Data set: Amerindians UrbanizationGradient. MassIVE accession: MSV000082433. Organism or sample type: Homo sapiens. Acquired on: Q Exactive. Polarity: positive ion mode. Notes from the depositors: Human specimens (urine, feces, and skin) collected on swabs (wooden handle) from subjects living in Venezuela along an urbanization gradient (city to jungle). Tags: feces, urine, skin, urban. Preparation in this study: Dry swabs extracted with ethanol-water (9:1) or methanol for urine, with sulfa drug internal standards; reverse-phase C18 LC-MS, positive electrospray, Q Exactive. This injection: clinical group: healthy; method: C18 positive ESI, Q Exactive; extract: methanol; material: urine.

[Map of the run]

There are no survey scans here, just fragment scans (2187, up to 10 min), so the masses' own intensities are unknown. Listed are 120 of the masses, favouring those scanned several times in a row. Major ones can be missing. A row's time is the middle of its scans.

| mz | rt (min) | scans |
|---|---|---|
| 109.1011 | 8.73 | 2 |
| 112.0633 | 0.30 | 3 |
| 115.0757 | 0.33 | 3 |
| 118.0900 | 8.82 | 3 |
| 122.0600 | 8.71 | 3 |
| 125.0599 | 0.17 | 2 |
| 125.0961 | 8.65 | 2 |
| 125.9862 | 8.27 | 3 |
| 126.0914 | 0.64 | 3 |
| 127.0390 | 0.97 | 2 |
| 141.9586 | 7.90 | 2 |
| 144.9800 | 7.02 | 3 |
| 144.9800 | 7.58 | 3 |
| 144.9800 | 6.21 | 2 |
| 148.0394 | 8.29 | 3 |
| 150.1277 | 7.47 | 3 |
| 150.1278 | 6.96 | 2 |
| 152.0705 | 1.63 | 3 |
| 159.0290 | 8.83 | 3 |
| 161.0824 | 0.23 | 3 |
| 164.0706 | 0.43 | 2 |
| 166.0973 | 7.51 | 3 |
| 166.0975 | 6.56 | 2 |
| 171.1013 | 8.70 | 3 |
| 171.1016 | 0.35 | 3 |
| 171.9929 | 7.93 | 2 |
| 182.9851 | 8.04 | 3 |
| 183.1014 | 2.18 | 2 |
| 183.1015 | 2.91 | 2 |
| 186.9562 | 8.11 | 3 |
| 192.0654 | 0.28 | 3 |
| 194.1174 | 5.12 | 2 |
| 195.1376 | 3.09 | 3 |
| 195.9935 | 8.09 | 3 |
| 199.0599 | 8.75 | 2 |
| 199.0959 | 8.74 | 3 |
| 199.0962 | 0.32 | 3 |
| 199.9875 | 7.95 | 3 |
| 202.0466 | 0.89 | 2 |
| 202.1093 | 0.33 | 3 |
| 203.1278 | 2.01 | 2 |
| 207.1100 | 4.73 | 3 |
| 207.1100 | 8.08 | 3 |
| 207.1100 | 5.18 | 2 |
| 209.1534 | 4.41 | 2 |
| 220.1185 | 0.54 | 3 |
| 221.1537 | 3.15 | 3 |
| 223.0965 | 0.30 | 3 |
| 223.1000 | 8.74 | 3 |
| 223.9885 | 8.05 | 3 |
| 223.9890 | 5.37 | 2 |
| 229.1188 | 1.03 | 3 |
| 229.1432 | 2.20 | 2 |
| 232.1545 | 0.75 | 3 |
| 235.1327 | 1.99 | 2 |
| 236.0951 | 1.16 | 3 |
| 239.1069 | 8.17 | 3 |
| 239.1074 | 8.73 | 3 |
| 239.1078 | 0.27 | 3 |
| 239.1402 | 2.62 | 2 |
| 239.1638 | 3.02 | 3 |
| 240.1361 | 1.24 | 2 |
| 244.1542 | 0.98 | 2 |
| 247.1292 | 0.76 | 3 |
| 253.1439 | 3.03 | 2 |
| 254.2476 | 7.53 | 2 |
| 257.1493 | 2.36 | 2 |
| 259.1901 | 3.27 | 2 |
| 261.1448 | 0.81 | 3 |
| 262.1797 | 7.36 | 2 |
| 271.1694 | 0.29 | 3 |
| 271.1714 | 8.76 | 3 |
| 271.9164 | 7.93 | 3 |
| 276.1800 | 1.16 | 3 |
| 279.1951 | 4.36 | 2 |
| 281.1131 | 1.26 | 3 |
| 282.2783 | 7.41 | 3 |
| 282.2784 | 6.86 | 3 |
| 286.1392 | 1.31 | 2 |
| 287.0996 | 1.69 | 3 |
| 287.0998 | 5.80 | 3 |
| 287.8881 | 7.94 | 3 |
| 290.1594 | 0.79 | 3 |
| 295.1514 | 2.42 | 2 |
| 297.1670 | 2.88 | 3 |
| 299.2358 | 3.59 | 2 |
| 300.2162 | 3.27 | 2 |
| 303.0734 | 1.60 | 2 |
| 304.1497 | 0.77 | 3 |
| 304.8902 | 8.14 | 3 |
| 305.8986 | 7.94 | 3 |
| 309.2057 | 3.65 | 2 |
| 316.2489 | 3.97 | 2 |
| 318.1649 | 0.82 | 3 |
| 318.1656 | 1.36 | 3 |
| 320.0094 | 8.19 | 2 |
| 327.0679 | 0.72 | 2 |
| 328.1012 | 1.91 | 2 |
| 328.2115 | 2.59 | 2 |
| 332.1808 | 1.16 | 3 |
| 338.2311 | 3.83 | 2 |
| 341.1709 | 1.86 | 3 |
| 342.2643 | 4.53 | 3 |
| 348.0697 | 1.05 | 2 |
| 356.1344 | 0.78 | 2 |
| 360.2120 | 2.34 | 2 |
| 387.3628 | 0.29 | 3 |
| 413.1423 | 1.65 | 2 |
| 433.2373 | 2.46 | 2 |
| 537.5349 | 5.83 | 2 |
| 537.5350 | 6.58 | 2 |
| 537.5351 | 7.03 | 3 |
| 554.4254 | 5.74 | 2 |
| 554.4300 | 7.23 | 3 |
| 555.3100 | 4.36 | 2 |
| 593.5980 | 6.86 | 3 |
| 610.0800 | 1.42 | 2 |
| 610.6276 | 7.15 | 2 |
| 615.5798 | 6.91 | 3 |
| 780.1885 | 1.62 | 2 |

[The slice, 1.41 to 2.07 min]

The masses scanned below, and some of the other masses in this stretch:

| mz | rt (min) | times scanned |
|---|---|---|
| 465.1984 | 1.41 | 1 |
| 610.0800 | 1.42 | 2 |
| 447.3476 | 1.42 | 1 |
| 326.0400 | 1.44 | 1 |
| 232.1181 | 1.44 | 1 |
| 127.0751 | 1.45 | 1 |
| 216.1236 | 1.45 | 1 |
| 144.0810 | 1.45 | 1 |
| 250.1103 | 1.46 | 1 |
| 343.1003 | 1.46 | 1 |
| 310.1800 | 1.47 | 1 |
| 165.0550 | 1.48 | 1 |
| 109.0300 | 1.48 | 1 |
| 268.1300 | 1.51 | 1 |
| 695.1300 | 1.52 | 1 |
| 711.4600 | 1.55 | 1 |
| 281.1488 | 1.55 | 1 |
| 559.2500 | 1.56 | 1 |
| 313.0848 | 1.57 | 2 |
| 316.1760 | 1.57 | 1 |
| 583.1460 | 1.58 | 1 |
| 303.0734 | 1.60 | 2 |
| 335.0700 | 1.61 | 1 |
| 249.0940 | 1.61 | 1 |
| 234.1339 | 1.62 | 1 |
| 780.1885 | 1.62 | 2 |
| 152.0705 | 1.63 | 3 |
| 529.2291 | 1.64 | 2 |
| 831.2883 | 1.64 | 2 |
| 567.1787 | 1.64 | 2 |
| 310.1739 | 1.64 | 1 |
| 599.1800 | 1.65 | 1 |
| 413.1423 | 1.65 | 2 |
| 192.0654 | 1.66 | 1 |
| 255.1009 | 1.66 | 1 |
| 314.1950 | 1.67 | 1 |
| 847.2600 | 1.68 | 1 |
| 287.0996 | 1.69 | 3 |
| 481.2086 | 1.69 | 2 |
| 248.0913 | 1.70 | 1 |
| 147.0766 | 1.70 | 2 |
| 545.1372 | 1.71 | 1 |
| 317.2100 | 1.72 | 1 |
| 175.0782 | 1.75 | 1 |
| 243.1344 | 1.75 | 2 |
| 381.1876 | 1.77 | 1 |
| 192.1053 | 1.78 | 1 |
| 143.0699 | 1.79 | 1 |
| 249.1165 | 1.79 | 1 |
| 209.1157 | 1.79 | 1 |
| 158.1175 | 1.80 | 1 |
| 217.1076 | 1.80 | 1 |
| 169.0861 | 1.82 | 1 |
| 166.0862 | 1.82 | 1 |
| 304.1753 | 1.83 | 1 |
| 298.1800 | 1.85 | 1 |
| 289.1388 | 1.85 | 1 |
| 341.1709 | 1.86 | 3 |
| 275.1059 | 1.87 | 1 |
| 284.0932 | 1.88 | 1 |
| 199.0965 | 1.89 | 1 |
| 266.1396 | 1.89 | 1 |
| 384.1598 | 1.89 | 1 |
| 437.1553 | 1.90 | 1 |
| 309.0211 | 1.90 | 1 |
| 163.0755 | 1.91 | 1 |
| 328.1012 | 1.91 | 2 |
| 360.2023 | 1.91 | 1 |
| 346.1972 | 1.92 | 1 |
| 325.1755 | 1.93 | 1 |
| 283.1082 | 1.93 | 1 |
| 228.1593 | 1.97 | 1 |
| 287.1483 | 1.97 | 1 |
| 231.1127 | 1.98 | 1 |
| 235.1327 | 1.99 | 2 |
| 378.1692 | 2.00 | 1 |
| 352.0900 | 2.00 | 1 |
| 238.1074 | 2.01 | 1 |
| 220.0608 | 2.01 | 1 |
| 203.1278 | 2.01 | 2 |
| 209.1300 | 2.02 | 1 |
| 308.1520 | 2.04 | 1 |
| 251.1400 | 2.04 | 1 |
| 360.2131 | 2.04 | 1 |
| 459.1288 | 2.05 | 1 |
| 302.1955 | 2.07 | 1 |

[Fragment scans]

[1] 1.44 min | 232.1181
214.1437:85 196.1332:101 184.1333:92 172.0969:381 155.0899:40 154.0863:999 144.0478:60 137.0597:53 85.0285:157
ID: The ion is C10H18NO5+. Confidence 0.99.
Peak assignments: 172.0969 C8H14NO3+ (C2H4O2 lost); 154.0863 C8H12NO2+ (C2H6O3 lost); 137.0597 C8H9O2+; 85.0285 C4H5O2+

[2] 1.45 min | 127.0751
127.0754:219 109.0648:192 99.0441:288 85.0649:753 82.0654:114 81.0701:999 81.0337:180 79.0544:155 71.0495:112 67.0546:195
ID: The ion is C7H11O2+. Confidence 1.00.
Peak assignments: 127.0754 C7H11O2+ (precursor); 109.0648 C7H9O+ (H2O lost); 99.0441 C5H7O2+ (C2H4 lost); 85.0649 C5H9O+ (C2H2O lost); 81.0701 C6H9+ (CH2O2 lost); 81.0337 C5H5O+ (C2H6O lost); 79.0544 C6H7+ (CH4O2 lost); 71.0495 C4H7O+ (C3H4O lost); 67.0546 C5H7+ (C2H4O2 lost)

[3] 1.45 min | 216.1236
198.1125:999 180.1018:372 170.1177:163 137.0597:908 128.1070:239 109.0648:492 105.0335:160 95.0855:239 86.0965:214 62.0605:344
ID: The ion is C10H18NO4+. Confidence 1.00.
Peak assignments: 198.1125 C10H16NO3+ (H2O lost); 180.1018 C10H14NO2+ (2 H2O lost); 170.1177 C9H16NO2+ (CH2O2 lost); 137.0597 C8H9O2+; 128.1070 C7H14NO+ (C3H4O3 lost); 109.0648 C7H9O+; 105.0335 C7H5O+; 95.0855 C7H11+; 86.0965 C5H12N+; 62.0605 C2H8NO+

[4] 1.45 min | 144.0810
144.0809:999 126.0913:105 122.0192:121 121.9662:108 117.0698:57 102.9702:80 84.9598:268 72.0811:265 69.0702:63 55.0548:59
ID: Best ion formula, uncertain: C10H10N+.

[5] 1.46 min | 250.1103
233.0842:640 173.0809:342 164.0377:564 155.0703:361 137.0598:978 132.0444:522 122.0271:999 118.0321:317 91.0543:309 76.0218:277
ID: Likely formula C10H19NO4S ([M+H]+, ion C10H20NO4S+). Confidence 0.90. Likely class: Carboxylic acids and derivatives. A better scan would help confirm this.
Ranked candidates for C10H19NO4S [M+H]+: N-acetylfelinine*, CC(=O)NC(CSC(C)(C)CCO)C(=O)O, p=0.23; something else, p=0.77
Peak assignments: 233.0842 C10H17O4S+ (NH3 lost); 173.0809 C8H13O4+ (C2H7NS lost); 164.0377 C5H10NO3S+ (C5H10O lost); 155.0703 C8H11O3+; 137.0598 C8H9O2+; 132.0444 C8H6NO+; 122.0271 C3H8NO2S+; 118.0321 C4H8NOS+; 91.0543 C7H7+; 76.0218 C2H6NS+

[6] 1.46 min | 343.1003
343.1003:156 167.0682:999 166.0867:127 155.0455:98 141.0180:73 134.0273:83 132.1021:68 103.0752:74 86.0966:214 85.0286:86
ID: Precursor loses C6H8O6 to 167.0682. By mass alone: 155.0455 C6H7N2O3+, 132.1021 C6H14NO2+, 86.0966 C5H12N+, 85.0286 C4H5O2+.

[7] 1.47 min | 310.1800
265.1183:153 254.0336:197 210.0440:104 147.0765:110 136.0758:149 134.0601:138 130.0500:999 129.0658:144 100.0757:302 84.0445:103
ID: By mass alone: 147.0765 C5H11N2O3+, 136.0758 C8H10NO+, 100.0757 C5H10NO+, 84.0445 C4H6NO+.

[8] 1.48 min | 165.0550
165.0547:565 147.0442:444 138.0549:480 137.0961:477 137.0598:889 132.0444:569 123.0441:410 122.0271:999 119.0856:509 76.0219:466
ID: Precursor loses H2O to 147.0442, CO to 137.0598, C2H2O to 123.0441. By mass alone: 123.0441 C7H7O2+.

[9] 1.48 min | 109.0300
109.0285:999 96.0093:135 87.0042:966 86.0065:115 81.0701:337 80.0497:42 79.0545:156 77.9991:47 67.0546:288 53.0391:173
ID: By mass alone: 53.0391 C4H5+.

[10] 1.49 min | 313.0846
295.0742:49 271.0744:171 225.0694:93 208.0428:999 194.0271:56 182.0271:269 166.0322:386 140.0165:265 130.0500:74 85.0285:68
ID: Likely Acetaminophen mercapturate, CC(=O)Nc1ccc(O)c(SCC(NC(C)=O)C(=O)O)c1 (C13H16N2O5S, [M+H]+). Confidence 0.75. Likely class: Carboxylic acids and derivatives.
Ranked candidates for C13H16N2O5S [M+H]+: Acetaminophen mercapturate, CC(=O)Nc1ccc(O)c(SCC(NC(C)=O)C(=O)O)c1, p=0.75; something else, p=0.25
Peak assignments: 295.0742 C13H15N2O4S+ (H2O lost); 271.0744 C11H15N2O4S+ (C2H2O lost); 225.0694 C10H13N2O2S+ (C3H4O3 lost); 208.0428 C10H10NO2S+; 194.0271 C9H8NO2S+; 182.0271 C8H8NO2S+ from *Sc1cc(NC(C)=O)ccc1O; 166.0322 C8H8NOS+; 140.0165 C6H6NOS+; 130.0500 C5H8NO3+ from *CC(NC(C)=O)C(=O)O; 85.0285 C4H5O2+

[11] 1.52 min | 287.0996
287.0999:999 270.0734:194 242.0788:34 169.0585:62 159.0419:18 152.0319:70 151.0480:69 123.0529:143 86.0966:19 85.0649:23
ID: Formula C13H16N2O4, ion [M+Na]+. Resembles Phenylacetylglutamine (NC(=O)CCC(NC(=O)Cc1ccccc1)C(=O)O) but not peak for peak; possibly an isomer.
Peak assignments: 287.0999 C13H16N2NaO4+ (precursor); 270.0734 C13H13NNaO4+ (NH3 lost); 169.0585 C5H10N2NaO3+; 152.0319 C5H7NNaO3+; 151.0480 C5H8N2NaO2+; 123.0529 C4H8N2NaO+

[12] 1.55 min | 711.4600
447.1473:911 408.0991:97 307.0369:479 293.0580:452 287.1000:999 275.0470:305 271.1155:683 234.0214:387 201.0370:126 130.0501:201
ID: By mass alone: 130.0501 C5H8NO3+.

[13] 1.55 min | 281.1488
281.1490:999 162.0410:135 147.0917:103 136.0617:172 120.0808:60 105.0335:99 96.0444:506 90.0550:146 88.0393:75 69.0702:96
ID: Likely formula C14H20N2O4 ([M+H]+, ion C14H21N2O4+). A better scan would help confirm this. Confidence 0.71.
Peak assignments: 281.1490 C14H21N2O4+ (precursor); 147.0917 C9H11N2+; 120.0808 C8H10N+; 105.0335 C7H5O+; 96.0444 C5H6NO+; 90.0550 C3H8NO2+; 88.0393 C3H6NO2+; 69.0702 C5H9+

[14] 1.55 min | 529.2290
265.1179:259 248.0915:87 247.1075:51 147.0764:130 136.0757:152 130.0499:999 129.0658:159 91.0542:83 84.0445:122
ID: Elutes with scan 11, and the two masses fit one molecule, C13H16N2O4, as [M+Na]+ there and [2M+H]+ here. That would make the ion C26H33N4O8+.
Peak assignments: 265.1179 C13H17N2O4+; 248.0915 C13H14NO4+; 247.1075 C13H15N2O3+; 147.0764 C5H11N2O3+; 136.0757 C8H10NO+; 130.0499 C5H8NO3+; 129.0658 C5H9N2O2+; 91.0542 C7H7+; 84.0445 C4H6NO+

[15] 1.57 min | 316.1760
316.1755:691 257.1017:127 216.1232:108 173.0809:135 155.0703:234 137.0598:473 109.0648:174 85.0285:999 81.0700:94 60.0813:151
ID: Lipid: CAR 8:2;O2 (C15H25NO6, [M+H]+).
Peak assignments: 316.1755 C15H26NO6+ (precursor); 257.1017 C12H17O6+ (C3H9N lost); 216.1232 C10H18NO4+; 173.0809 C8H13O4+; 155.0703 C8H11O3+; 137.0598 C8H9O2+; 109.0648 C7H9O+; 85.0285 C4H5O2+; 81.0700 C6H9+; 60.0813 C3H10N+

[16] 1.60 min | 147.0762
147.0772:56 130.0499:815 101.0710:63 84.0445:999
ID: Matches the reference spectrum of Glutamine. Formula C5H10N2O3, ion [M+H]+, structure N=C(O)CCC(N)C(=O)O. Class: Carboxylic acids and derivatives.
Peak assignments: 147.0772 C5H11N2O3+ (precursor); 130.0499 C5H8NO3+ (NH3 lost); 101.0710 C4H9N2O+ (CH2O2 lost); 84.0445 C4H6NO+ (CH5NO2 lost)

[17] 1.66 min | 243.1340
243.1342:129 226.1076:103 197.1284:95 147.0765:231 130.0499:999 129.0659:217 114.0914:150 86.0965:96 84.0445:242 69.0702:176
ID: Likely formula C11H18N2O4 ([M+H]+, ion C11H19N2O4+). Confidence 0.74. Likely class: Carboxylic acids and derivatives.
Peak assignments: 243.1342 C11H19N2O4+ (precursor); 226.1076 C11H16NO4+ (NH3 lost); 197.1284 C10H17N2O2+ (CH2O2 lost); 147.0765 C5H11N2O3+ (C6H8O lost); 130.0499 C5H8NO3+; 129.0659 C5H9N2O2+; 114.0914 C6H12NO+; 86.0965 C5H12N+; 84.0445 C4H6NO+; 69.0702 C5H9+

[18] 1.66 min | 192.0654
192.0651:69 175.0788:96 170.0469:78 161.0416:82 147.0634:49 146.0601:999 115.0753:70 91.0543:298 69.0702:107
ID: Likely formula C10H9NO3 ([M+H]+, ion C10H10NO3+). Confidence 0.98. Likely class: Indoles and derivatives.
Peak assignments: 192.0651 C10H10NO3+ (precursor); 146.0601 C9H8NO+ (CH2O2 lost); 91.0543 C7H7+

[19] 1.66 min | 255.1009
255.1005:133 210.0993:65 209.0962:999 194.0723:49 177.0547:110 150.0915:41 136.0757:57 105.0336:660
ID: [M+H]+, C16H14O3, CC(C(=O)O)c1cccc(C(=O)c2ccccc2)c1, Ketoprofen [level 2]. (Benzene and substituted derivatives).
Peak assignments: 255.1005 C16H15O3+ (precursor); 209.0962 C15H13O+ (CH2O2 lost); 177.0547 C10H9O3+ from *C(=O)c1cccc(C(C)C(=O)O)c1; 105.0336 C7H5O+ benzoyl

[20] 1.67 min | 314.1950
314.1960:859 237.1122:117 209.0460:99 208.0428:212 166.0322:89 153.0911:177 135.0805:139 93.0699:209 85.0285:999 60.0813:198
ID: Fragments are those of a acylcarnitine. Mass fits CAR 9:2;O, C16H27NO5, as [M+H]+.
Peak assignments: 314.1960 C16H28NO5+ (precursor); 237.1122 C13H17O4+; 153.0911 C9H13O2+; 135.0805 C9H11O+; 93.0699 C7H9+; 85.0285 C4H5O2+; 60.0813 C3H10N+

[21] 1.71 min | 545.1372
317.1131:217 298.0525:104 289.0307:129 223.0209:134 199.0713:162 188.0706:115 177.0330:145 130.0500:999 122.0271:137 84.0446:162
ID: Likely formula C21H28N4O9S2 ([M+H]+, ion C21H29N4O9S2+). Confidence 0.99. Likely class: Carboxylic acids and derivatives.
Ranked candidates for C21H28N4O9S2 [M+H]+: NC(CSSCC(NC(=O)CCC(NC(=O)Cc1ccccc1)C(=O)O)C(=O)NCC(=O)O)C(=O)O (in silico), p=0.20; something else, p=0.80
Peak assignments: 199.0713 C8H11N2O4+; 188.0706 C11H10NO2+; 130.0500 C5H8NO3+; 122.0271 C3H8NO2S+; 84.0446 C4H6NO+

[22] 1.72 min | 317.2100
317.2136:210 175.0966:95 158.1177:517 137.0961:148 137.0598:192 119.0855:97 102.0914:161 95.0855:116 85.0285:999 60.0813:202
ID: By mass alone: 137.0961 C9H13O+, 119.0855 C9H11+, 102.0914 C5H12NO+, 95.0855 C7H11+, 85.0285 C4H5O2+, 60.0813 C3H10N+.

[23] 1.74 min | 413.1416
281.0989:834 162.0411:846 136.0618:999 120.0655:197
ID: Neutral formula C15H20N6O8 ([M+H]+); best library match N6-Threonylcarbamoyladenosine, SMILES CC(O)C(NC(=O)Nc1ncnc2c1ncn2C1OC(CO)C(O)C1O)C(=O)O. Class: Nucleosides, nucleotides, and analogues / Purine nucleosides.
Peak assignments: 281.0989 C10H13N6O4+ from *n1cnc2c(NC(=O)NC(C(=O)O)C(C)O)ncnc21; 162.0411 C6H4N5O+; 136.0618 C5H6N5+ protonated adenine; 120.0655 C4H10NO3+ from *NC(C(=O)O)C(C)O

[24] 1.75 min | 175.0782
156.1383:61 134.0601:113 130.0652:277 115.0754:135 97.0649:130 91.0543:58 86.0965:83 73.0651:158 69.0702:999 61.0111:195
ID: The ion is C8H15O2S+. Confidence 0.94.
Peak assignments: 115.0754 C6H11O2+ (C2H4S lost); 97.0649 C6H9O+ (C2H6OS lost); 91.0543 C7H7+; 73.0651 C4H9O+; 69.0702 C5H9+; 61.0111 C2H5S+

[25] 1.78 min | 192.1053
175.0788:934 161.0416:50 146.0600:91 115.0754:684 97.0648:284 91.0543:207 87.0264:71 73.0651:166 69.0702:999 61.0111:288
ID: The ion is C8H18NO2S+. Confidence 1.00.
Peak assignments: 175.0788 C8H15O2S+ (NH3 lost); 115.0754 C6H11O2+ (C2H7NS lost); 97.0648 C6H9O+; 91.0543 C7H7+; 87.0264 C4H7S+; 73.0651 C4H9O+; 69.0702 C5H9+; 61.0111 C2H5S+

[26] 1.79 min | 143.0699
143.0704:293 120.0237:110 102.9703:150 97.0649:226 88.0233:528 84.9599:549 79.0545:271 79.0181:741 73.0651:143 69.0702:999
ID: The ion is C7H11O3+. Possibly formed in the source. Confidence 0.99.
Peak assignments: 143.0704 C7H11O3+ (precursor); 97.0649 C6H9O+ (CH2O2 lost); 79.0545 C6H7+ (CH2O2 + H2O lost); 79.0181 C5H3O+; 73.0651 C4H9O+ (C3H2O2 lost); 69.0702 C5H9+ (C2H2O3 lost)

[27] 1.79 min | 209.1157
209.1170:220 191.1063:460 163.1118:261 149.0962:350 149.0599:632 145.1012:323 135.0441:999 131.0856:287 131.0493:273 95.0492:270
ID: The ion is C12H17O3+. Confidence 0.91.
Peak assignments: 209.1170 C12H17O3+ (precursor); 191.1063 C12H15O2+ (H2O lost); 163.1118 C11H15O+ (CH2O2 lost); 149.0962 C10H13O+ (C2H4O2 lost); 149.0599 C9H9O2+ (C3H8O lost); 145.1012 C11H13+ (CH2O2 + H2O lost); 135.0441 C8H7O2+ (C4H10O lost); 131.0856 C10H11+ (C2H6O3 lost); 131.0493 C9H7O+; 95.0492 C6H7O+

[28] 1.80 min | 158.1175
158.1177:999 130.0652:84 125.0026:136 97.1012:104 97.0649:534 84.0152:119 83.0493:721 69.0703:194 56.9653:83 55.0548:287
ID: The ion is C8H16NO2+. Confidence 0.99.
Peak assignments: 158.1177 C8H16NO2+ (precursor); 97.1012 C7H13+ (CH3NO2 lost); 97.0649 C6H9O+ (C2H7NO lost); 83.0493 C5H7O+ (C3H9NO lost); 69.0703 C5H9+ (C3H7NO2 lost); 55.0548 C4H7+

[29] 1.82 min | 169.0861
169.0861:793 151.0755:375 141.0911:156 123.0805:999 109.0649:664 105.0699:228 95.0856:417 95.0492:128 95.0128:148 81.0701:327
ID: The ion is C9H13O3+. Confidence 1.00.
Peak assignments: 169.0861 C9H13O3+ (precursor); 151.0755 C9H11O2+ (H2O lost); 141.0911 C8H13O2+ (CO lost); 123.0805 C8H11O+ (CH2O2 lost); 109.0649 C7H9O+ (C2H4O2 lost); 105.0699 C8H9+ (CH2O2 + H2O lost); 95.0856 C7H11+ (C2H2O3 lost); 95.0492 C6H7O+ (C3H6O2 lost); 95.0128 C5H3O2+ (C4H10O lost); 81.0701 C6H9+ (C3H4O3 lost)

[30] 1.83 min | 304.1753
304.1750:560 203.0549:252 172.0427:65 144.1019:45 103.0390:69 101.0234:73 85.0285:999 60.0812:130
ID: Fragments are those of a acylcarnitine. Mass fits CAR 7:1;O2, C14H25NO6, as [M+H]+.
Peak assignments: 304.1750 C14H26NO6+ (precursor); 203.0549 C8H11O6+; 144.1019 C7H14NO2+; 103.0390 C4H7O3+; 101.0234 C4H5O3+; 85.0285 C4H5O2+; 60.0812 C3H10N+

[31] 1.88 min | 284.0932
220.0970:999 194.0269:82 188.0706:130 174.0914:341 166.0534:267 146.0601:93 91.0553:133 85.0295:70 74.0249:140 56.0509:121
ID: Likely formula C13H17NO4S ([M+H]+, ion C13H18NO4S+). Confidence 0.96. Likely class: Carboxylic acids and derivatives.
Ranked candidates for C13H17NO4S [M+H]+: 4-methylsulfinyl-2-[(2-phenylacetyl)amino]butanoic acid, CS(=O)CCC(NC(=O)Cc1ccccc1)C(=O)O (in silico), p=0.22; something else, p=0.78
Peak assignments: 220.0970 C12H14NO3+ (CH4OS lost); 194.0269 C9H8NO2S+ (C4H10O2 lost); 188.0706 C11H10NO2+; 174.0914 C11H12NO+; 166.0534 C5H12NO3S+; 146.0601 C9H8NO+

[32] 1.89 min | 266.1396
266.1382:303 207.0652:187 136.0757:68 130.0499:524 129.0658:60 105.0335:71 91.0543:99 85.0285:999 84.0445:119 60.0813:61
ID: [M]+ of C14H20NO4. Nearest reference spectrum Benzoyl-carnitine, C(C(CC(=O)O)OC(=O)c1ccccc1)[N+](C)(C)C; the fit is partial, so an isomer is as likely. Compound class: Benzenoids / Benzene and substituted derivatives.
Peak assignments: 266.1382 C14H20NO4+ (precursor); 207.0652 C11H11O4+ (C3H9N lost); 105.0335 C7H5O+; 85.0285 C4H5O2+; 60.0813 C3H10N+

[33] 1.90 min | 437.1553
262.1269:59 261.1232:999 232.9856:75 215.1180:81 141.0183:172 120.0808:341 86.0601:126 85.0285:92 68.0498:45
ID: Likely formula C20H24N2O9 ([M+H]+, ion C20H25N2O9+). Confidence 0.99. Likely class: Organooxygen compounds.
Ranked candidates for C20H24N2O9 [M+H]+: O=C(O)C1OC(OC2CC3C(=O)NC(Cc4ccccc4)C(=O)N3C2)C(O)C(O)C1O (in silico), p=0.19; something else, p=0.81
Peak assignments: 261.1232 C14H17N2O3+; 215.1180 C13H15N2O+; 141.0183 C6H5O4+; 120.0808 C8H10N+; 86.0601 C4H8NO+; 85.0285 C4H5O2+; 68.0498 C4H6N+

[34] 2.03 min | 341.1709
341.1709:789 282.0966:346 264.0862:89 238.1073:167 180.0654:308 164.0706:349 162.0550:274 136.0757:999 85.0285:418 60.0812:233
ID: Best ion formula, uncertain: C16H25N2O6+. Confidence 0.66.
Peak assignments: 341.1709 C16H25N2O6+ (precursor); 282.0966 C13H16NO6+ (C3H9N lost); 264.0862 C13H14NO5+; 238.1073 C12H16NO4+; 180.0654 C9H10NO3+; 164.0706 C9H10NO2+; 162.0550 C9H8NO2+; 136.0757 C8H10NO+; 85.0285 C4H5O2+; 60.0812 C3H10N+

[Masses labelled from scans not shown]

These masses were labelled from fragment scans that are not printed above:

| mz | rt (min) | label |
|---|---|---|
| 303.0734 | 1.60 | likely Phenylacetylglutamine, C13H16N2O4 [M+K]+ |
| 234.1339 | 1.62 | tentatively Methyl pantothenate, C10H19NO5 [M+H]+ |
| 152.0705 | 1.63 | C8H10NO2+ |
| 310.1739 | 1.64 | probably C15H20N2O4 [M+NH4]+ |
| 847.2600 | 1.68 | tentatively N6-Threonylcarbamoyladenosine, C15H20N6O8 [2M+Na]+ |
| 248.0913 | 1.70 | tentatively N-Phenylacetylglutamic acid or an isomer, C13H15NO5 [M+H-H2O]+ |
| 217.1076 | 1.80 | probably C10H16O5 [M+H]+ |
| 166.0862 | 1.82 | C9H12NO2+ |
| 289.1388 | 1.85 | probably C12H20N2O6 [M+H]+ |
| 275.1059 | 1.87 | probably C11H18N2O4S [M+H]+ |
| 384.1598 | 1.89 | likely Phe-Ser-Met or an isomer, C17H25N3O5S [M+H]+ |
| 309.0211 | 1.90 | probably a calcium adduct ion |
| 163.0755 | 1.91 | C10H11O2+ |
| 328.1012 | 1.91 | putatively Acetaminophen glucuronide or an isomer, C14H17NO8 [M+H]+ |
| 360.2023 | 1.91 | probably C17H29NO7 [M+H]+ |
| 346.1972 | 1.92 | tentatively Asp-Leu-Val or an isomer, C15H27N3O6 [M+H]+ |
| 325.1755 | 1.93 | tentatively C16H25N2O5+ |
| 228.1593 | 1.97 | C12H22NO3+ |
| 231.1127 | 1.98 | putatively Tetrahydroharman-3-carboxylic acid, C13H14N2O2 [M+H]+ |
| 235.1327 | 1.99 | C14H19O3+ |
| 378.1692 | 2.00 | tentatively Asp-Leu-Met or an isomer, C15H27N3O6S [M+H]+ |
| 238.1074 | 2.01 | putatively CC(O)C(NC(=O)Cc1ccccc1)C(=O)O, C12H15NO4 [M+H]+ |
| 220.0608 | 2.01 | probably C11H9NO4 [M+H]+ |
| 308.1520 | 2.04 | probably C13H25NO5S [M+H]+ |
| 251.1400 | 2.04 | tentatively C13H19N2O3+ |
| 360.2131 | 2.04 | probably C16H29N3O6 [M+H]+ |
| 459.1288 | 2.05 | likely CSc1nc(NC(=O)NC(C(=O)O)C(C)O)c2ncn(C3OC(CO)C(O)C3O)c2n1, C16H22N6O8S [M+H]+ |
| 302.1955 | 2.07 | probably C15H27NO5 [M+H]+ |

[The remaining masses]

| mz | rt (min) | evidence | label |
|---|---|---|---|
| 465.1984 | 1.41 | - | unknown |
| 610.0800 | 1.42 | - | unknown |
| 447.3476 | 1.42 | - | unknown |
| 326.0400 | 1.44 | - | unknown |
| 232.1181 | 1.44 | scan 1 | C10H18NO5+ |
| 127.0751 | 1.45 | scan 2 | C7H11O2+ |
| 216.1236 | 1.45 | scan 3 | C10H18NO4+ |
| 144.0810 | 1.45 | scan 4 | tentatively C10H10N+ |
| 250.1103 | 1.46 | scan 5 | probably C10H19NO4S [M+H]+ |
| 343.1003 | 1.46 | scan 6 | unknown |
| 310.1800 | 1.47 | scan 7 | unknown |
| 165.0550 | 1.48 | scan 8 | unknown |
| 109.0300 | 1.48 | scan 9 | unknown |
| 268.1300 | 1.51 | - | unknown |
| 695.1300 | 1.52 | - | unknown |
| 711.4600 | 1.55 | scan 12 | unknown |
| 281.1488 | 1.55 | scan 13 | probably C14H20N2O4 [M+H]+ |
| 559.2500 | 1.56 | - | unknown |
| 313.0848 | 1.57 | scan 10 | likely Acetaminophen mercapturate, C13H16N2O5S [M+H]+ |
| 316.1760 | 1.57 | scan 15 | CAR 8:2;O2, C15H25NO6 [M+H]+ |
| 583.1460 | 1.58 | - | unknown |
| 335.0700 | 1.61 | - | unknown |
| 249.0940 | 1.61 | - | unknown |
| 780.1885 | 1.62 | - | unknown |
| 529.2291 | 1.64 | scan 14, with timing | probably [2M+H]+ of the molecule that gives 303.0734 (likely Phenylacetylglutamine) |
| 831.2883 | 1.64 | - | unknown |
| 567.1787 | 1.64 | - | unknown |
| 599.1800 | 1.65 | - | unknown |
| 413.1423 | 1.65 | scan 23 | putatively N6-Threonylcarbamoyladenosine, C15H20N6O8 [M+H]+ |
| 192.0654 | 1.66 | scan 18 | probably C10H9NO3 [M+H]+ |
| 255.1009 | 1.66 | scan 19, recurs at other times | putatively Ketoprofen, C16H14O3 [M+H]+ (perhaps background, or a peak's tail) |
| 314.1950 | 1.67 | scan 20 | CAR 9:2;O, C16H27NO5 [M+H]+ |
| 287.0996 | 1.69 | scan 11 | tentatively Phenylacetylglutamine or an isomer, C13H16N2O4 [M+Na]+ |
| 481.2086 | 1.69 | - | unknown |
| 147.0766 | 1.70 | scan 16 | putatively Glutamine, C5H10N2O3 [M+H]+ |
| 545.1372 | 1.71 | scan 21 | probably C21H28N4O9S2 [M+H]+ |
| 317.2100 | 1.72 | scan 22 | unknown |
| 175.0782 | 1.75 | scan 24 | C8H15O2S+ |
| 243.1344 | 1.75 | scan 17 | probably C11H18N2O4 [M+H]+ |
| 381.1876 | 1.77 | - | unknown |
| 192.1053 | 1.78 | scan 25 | C8H18NO2S+ |
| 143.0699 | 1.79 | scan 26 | C7H11O3+ |
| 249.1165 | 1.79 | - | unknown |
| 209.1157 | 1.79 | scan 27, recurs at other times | C12H17O3+ (perhaps background, or a peak's tail) |
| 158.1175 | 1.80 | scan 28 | C8H16NO2+ |
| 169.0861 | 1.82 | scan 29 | C9H13O3+ |
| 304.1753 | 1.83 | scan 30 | CAR 7:1;O2, C14H25NO6 [M+H]+ |
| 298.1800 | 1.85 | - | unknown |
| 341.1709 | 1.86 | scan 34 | tentatively C16H25N2O6+ |
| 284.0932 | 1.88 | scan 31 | probably C13H17NO4S [M+H]+ |
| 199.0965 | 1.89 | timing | probably [M+H-H2O]+ of the molecule that gives 217.1076 (C10H16O5) |
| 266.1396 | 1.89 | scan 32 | tentatively Benzoyl-carnitine or an isomer, C14H20NO4 [M]+ |
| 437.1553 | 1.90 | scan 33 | probably C20H24N2O9 [M+H]+ |
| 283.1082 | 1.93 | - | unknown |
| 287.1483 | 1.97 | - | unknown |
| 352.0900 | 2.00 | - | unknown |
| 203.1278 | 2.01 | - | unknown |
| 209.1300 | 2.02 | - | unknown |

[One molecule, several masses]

- At 1.60 min, 2 masses probably come from one molecule, likely Phenylacetylglutamine (C13H16N2O4): 303.0734 [M+K]+ and 529.2291 [2M+H]+.
- At 1.80 min, 2 masses probably come from one molecule, C10H16O5: 217.1076 [M+H]+ and 199.0965 [M+H-H2O]+.